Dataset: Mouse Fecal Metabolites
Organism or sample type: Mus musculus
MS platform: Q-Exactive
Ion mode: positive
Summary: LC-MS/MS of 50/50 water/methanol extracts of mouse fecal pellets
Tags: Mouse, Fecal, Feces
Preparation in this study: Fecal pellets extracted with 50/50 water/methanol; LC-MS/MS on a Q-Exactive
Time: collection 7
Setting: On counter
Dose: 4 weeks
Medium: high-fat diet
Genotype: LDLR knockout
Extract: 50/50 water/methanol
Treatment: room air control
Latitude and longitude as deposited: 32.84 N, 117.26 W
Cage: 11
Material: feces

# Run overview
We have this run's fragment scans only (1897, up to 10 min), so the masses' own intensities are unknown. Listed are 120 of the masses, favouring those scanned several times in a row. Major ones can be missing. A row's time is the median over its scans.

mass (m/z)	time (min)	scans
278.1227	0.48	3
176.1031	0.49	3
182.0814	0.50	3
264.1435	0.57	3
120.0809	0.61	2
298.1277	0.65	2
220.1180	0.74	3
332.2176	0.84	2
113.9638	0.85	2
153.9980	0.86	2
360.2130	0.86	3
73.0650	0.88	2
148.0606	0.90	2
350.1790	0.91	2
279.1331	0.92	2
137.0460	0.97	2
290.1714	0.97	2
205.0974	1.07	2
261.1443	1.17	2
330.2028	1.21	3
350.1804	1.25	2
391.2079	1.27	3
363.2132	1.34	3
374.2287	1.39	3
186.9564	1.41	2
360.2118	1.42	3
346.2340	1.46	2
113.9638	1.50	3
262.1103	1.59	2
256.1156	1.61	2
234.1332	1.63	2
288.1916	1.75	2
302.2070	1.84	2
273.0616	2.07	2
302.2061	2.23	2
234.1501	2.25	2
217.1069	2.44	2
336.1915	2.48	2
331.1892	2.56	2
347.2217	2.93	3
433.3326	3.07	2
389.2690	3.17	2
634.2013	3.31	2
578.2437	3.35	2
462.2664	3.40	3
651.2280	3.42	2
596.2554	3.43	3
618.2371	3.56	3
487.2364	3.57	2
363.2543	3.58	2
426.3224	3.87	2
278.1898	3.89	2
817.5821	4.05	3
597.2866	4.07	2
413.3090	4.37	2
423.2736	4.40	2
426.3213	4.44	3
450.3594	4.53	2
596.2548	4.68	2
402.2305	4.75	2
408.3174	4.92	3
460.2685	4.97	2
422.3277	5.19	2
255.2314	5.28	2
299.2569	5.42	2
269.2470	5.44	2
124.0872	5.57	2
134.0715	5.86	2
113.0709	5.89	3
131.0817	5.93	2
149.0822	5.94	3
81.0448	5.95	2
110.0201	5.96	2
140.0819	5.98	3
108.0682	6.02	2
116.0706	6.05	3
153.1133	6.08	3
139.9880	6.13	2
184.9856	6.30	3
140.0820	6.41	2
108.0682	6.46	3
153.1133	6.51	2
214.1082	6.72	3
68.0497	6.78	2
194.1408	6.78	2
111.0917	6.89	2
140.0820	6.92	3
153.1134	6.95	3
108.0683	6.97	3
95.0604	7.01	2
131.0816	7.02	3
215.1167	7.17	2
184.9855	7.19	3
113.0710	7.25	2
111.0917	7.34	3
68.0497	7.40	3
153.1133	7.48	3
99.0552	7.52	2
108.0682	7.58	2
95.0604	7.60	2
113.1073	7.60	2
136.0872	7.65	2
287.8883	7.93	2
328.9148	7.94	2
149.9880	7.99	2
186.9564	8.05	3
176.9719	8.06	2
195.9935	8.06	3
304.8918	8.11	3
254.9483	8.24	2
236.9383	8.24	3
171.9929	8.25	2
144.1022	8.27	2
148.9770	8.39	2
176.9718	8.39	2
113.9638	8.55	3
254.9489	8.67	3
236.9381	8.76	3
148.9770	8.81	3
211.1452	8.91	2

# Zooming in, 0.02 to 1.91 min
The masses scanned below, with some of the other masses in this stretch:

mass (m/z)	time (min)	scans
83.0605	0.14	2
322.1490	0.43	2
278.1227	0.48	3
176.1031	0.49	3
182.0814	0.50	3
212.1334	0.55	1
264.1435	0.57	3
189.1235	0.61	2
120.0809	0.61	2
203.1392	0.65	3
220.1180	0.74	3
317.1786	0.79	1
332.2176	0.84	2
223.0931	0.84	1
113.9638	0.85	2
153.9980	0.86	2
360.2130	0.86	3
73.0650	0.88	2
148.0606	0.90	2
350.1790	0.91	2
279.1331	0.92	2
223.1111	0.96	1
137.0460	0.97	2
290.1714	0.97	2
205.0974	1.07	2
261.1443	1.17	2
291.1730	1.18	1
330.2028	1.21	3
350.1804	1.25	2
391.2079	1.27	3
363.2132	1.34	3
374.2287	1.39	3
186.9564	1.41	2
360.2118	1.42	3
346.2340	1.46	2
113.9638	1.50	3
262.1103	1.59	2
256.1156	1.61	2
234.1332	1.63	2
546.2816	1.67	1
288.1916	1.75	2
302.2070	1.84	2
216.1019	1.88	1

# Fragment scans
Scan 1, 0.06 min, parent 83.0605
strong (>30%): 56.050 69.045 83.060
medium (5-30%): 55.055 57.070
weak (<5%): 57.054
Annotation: Ion C4H7N2+, likely [M+H]+ of C4H6N2; structure open.
Fragment ions:
  56.050 C3H6N+ loss of HCN
  69.045 C3H5N2+ loss of CH2
  83.060 precursor

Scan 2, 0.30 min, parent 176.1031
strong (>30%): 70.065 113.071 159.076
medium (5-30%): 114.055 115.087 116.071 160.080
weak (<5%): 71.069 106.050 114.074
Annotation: Putatively Citrulline (C6H13N3O3, [M+H]+): C(CNC(N)=O)CC(N)C(=O)O.
Fragment ions:
  70.065 C4H8N+
  113.071 C5H9N2O+ loss of CH5NO2
  114.055 C5H8NO2+ loss of CH6N2O
  115.087 C5H11N2O+ loss of CH3NO2
  116.071 C5H10NO2+ loss of CH4N2O
  159.076 C6H11N2O3+ loss of NH3

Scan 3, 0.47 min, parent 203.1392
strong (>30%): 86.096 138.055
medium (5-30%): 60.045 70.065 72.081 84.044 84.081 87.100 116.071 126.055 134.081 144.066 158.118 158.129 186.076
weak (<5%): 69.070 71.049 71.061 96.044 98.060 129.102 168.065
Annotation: Ion C9H19N2O3+, likely [M+H]+ of C9H18N2O3; structure open.
Fragment ions:
  60.045 C2H6NO+
  69.070 C5H9+
  70.065 C4H8N+
  72.081 C4H10N+
  84.044 C4H6NO+
  84.081 C5H10N+
  86.096 C5H12N+
  98.060 C5H8NO+
  116.071 C5H10NO2+ loss of C4H9NO
  126.055 C6H8NO2+
  129.102 C6H13N2O+ loss of C3H6O2
  134.081 C5H12NO3+ loss of C4H7N
  144.066 C6H10NO3+ loss of C3H9N
  158.118 C8H16NO2+ loss of CH3NO

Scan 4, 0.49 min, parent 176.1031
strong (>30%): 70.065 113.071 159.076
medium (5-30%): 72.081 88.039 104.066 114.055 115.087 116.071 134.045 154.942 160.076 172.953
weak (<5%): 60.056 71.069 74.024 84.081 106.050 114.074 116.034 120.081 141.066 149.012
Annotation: Formula C6H13N3O3, ion [M+H]+. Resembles Citrulline (NC(=O)NCCCC(N)C(=O)O) but not peak for peak; possibly an isomer.
Fragment ions:
  70.065 C4H8N+
  113.071 C5H9N2O+ loss of CH5NO2
  114.055 C5H8NO2+ loss of CH6N2O
  115.087 C5H11N2O+ loss of CH3NO2
  116.071 C5H10NO2+ loss of CH4N2O
  141.066 C6H9N2O2+ loss of H2O + NH3
  159.076 C6H11N2O3+ loss of NH3

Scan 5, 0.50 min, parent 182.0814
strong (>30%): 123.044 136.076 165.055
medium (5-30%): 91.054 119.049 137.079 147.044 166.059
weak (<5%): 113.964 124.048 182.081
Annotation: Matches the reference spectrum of Tyrosine. Formula C9H11NO3, ion [M+H]+, structure NC(Cc1ccc(O)cc1)C(=O)O.
Fragment ions:
  91.054 C7H7+ loss of C2H5NO3
  119.049 C8H7O+ loss of CH5NO2
  123.044 C7H7O2+ loss of C2H5NO
  136.076 C8H10NO+ loss of CH2O2
  147.044 C9H7O2+ loss of H2O + NH3
  165.055 C9H9O3+ loss of NH3
  182.081 precursor

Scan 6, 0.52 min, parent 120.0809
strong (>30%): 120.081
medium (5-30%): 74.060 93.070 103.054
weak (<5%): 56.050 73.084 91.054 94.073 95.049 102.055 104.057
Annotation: The ion is C8H10N+. Possibly formed in the source.
Fragment ions:
  56.050 C3H6N+ loss of C5H4
  91.054 C7H7+ loss of CH3N
  93.070 C7H9+ loss of HCN
  103.054 C8H7+ loss of NH3
  120.081 precursor

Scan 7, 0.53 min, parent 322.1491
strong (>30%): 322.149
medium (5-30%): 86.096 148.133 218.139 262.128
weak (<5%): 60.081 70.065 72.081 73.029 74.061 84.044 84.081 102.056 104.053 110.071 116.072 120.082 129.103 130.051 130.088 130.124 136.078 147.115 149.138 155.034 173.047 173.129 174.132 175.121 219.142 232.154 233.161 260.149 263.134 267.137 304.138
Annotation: Ion C13H24NO8+, likely [M]+ of C13H24NO8; structure open.
Fragment ions:
  60.081 C3H10N+
  70.065 C4H8N+
  72.081 C4H10N+
  73.029 C3H5O2+
  74.061 C3H8NO+
  84.044 C4H6NO+
  84.081 C5H10N+
  86.096 C5H12N+
  102.056 C4H8NO2+
  116.072 C5H10NO2+
  130.051 C5H8NO3+
  148.133 C7H18NO2+
  155.034 C7H7O4+
  218.139 C10H20NO4+
  232.154 C11H22NO4+ loss of C2H2O4
  260.149 C12H22NO5+ loss of CH2O3
  262.128 C11H20NO6+ loss of C2H4O2
  304.138 C13H22NO7+ loss of H2O
  322.149 precursor
Candidates for C13H24NO8 [M]+, with the chance of each:
  C[N+](C)(C)CCOCCOC(=O)CC(O)(CC(=O)O)C(=O)O (in silico) (0.15)
  something else (0.85)

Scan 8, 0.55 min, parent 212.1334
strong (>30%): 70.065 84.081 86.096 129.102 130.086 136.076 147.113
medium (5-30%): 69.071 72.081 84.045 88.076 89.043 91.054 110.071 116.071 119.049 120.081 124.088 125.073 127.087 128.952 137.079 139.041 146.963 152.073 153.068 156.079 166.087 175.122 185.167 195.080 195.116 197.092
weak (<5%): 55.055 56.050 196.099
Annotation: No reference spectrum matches. No confident formula.

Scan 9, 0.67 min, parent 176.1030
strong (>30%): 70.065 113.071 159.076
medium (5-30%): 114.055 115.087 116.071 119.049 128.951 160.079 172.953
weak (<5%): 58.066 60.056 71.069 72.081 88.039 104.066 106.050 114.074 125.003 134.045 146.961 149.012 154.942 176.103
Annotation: Neutral formula C6H13N3O3 ([M+H]+); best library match Citrulline, SMILES NC(=O)NCCCC(N)C(=O)O.
Fragment ions:
  70.065 C4H8N+
  113.071 C5H9N2O+ loss of CH5NO2
  114.055 C5H8NO2+ loss of CH6N2O
  115.087 C5H11N2O+ loss of CH3NO2
  116.071 C5H10NO2+ loss of CH4N2O
  159.076 C6H11N2O3+ loss of NH3
  176.103 precursor

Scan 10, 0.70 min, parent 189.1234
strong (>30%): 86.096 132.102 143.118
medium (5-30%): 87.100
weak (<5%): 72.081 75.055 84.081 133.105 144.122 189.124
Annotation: Ion C8H17N2O3+, likely [M+H]+ of C8H16N2O3; structure open.
Fragment ions:
  86.096 C5H12N+
  132.102 C6H14NO2+ loss of C2H3NO
  143.118 C7H15N2O+ loss of CH2O2
  189.124 precursor
Candidates for C8H16N2O3 [M+H]+, with the chance of each:
  Gly-Ile, CCC(C)C(NC(=O)CN)C(=O)O (0.15)
  Gly-Leu, CC(C)CC(NC(=O)CN)C(=O)O (0.12)
  something else (0.73)

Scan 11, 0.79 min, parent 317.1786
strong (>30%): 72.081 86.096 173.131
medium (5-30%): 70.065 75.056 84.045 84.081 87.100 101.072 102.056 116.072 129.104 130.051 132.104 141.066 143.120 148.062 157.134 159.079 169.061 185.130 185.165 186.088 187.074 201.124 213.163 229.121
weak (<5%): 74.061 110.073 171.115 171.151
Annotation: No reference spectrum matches. No confident formula. Small ions: 102.056 C4H8NO2+, 101.072 C4H9N2O+, 86.096 C5H12N+, 84.081 C5H10N+, 84.045 C4H6NO+, 75.056 C2H7N2O+, 72.081 C4H10N+, 70.065 C4H8N+. Often a marker: 86.096 (leucine or isoleucine immonium); isomers are possible.

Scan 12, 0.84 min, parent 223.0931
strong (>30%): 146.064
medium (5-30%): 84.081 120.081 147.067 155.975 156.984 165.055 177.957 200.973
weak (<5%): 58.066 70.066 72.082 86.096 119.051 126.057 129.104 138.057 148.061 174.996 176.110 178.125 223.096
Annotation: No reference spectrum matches. Ranked ion formulas (unconfirmed): C8H19N2OS2+, score 0.12.

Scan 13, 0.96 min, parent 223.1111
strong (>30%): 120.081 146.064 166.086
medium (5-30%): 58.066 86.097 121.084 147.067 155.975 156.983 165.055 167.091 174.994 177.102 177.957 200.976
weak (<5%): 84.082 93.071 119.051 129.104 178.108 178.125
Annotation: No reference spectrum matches. No confident formula. Small ions: 86.097 C5H12N+, 58.066 C3H8N+.

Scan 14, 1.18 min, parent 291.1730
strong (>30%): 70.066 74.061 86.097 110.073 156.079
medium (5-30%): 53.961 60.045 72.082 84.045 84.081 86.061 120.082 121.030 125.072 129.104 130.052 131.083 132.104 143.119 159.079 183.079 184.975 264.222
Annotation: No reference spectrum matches. Ranked ion formulas (unconfirmed): C13H27N2O3S+, score 0.13. Small ions: 120.082 C8H10N+, 86.097 C5H12N+, 86.061 C4H8NO+, 84.081 C5H10N+, 84.045 C4H6NO+, 74.061 C3H8NO+, 72.082 C4H10N+, 70.066 C4H8N+, 60.045 C2H6NO+. Often a marker: 86.097 (leucine or isoleucine immonium), 70.066 (proline immonium); isomers are possible.

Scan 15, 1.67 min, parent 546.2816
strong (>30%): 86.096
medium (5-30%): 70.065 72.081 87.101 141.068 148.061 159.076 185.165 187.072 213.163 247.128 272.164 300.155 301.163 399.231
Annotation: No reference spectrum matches. No confident formula. Small ions: 159.076 C6H11N2O3+, 86.096 C5H12N+, 72.081 C4H10N+, 70.065 C4H8N+. Often a marker: 86.096 (leucine or isoleucine immonium); isomers are possible.

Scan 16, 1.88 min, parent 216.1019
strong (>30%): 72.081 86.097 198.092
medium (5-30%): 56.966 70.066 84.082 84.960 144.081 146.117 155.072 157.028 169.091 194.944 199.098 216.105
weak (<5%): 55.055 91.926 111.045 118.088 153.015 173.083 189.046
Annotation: The ion is C13H14NO2+.

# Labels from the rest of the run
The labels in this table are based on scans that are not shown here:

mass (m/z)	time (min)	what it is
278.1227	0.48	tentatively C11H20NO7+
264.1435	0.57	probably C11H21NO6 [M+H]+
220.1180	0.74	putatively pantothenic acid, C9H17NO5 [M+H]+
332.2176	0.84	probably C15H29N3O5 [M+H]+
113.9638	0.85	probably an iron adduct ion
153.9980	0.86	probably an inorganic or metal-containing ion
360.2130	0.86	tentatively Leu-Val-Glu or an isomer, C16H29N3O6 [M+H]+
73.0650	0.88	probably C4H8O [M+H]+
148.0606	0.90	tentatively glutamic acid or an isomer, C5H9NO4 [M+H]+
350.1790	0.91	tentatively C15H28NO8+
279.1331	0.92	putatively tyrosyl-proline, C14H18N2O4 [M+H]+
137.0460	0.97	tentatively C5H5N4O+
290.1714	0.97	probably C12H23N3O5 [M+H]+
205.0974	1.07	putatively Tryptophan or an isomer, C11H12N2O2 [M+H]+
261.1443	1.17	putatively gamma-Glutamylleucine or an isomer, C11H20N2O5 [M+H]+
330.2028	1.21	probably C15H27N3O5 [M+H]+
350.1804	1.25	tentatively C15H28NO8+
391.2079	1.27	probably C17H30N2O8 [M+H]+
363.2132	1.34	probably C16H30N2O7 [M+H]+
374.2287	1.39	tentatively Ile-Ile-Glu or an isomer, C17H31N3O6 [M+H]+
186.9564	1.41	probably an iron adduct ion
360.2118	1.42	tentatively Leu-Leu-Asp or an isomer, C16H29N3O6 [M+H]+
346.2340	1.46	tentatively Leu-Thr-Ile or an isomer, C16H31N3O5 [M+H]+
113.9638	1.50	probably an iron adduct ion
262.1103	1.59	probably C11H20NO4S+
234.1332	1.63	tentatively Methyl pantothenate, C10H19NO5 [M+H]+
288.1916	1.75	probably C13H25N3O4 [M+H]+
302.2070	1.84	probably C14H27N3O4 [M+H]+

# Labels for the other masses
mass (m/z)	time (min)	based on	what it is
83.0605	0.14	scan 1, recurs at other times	probably C4H6N2 [M+H]+ (perhaps background, or a peak's tail)
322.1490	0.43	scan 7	probably C13H24NO8 [M]+
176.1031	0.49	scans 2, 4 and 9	putatively Citrulline, C6H13N3O3 [M+H]+
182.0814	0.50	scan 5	putatively Tyrosine, C9H11NO3 [M+H]+
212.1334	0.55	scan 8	unassigned
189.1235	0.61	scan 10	probably C8H16N2O3 [M+H]+
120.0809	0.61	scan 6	C8H10N+
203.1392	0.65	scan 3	probably C9H18N2O3 [M+H]+
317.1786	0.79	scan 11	unassigned
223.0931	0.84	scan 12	unassigned
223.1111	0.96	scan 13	unassigned
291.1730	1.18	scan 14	unassigned
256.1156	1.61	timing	probably [M+Na]+ of the molecule that gives 234.1332 (tentatively Methyl pantothenate)
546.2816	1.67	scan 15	unassigned
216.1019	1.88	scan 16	probably C13H14NO2+

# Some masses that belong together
- At 1.63 min, 2 masses probably come from one molecule, tentatively Methyl pantothenate (C10H19NO5): 234.1332 [M+H]+ and 256.1156 [M+Na]+.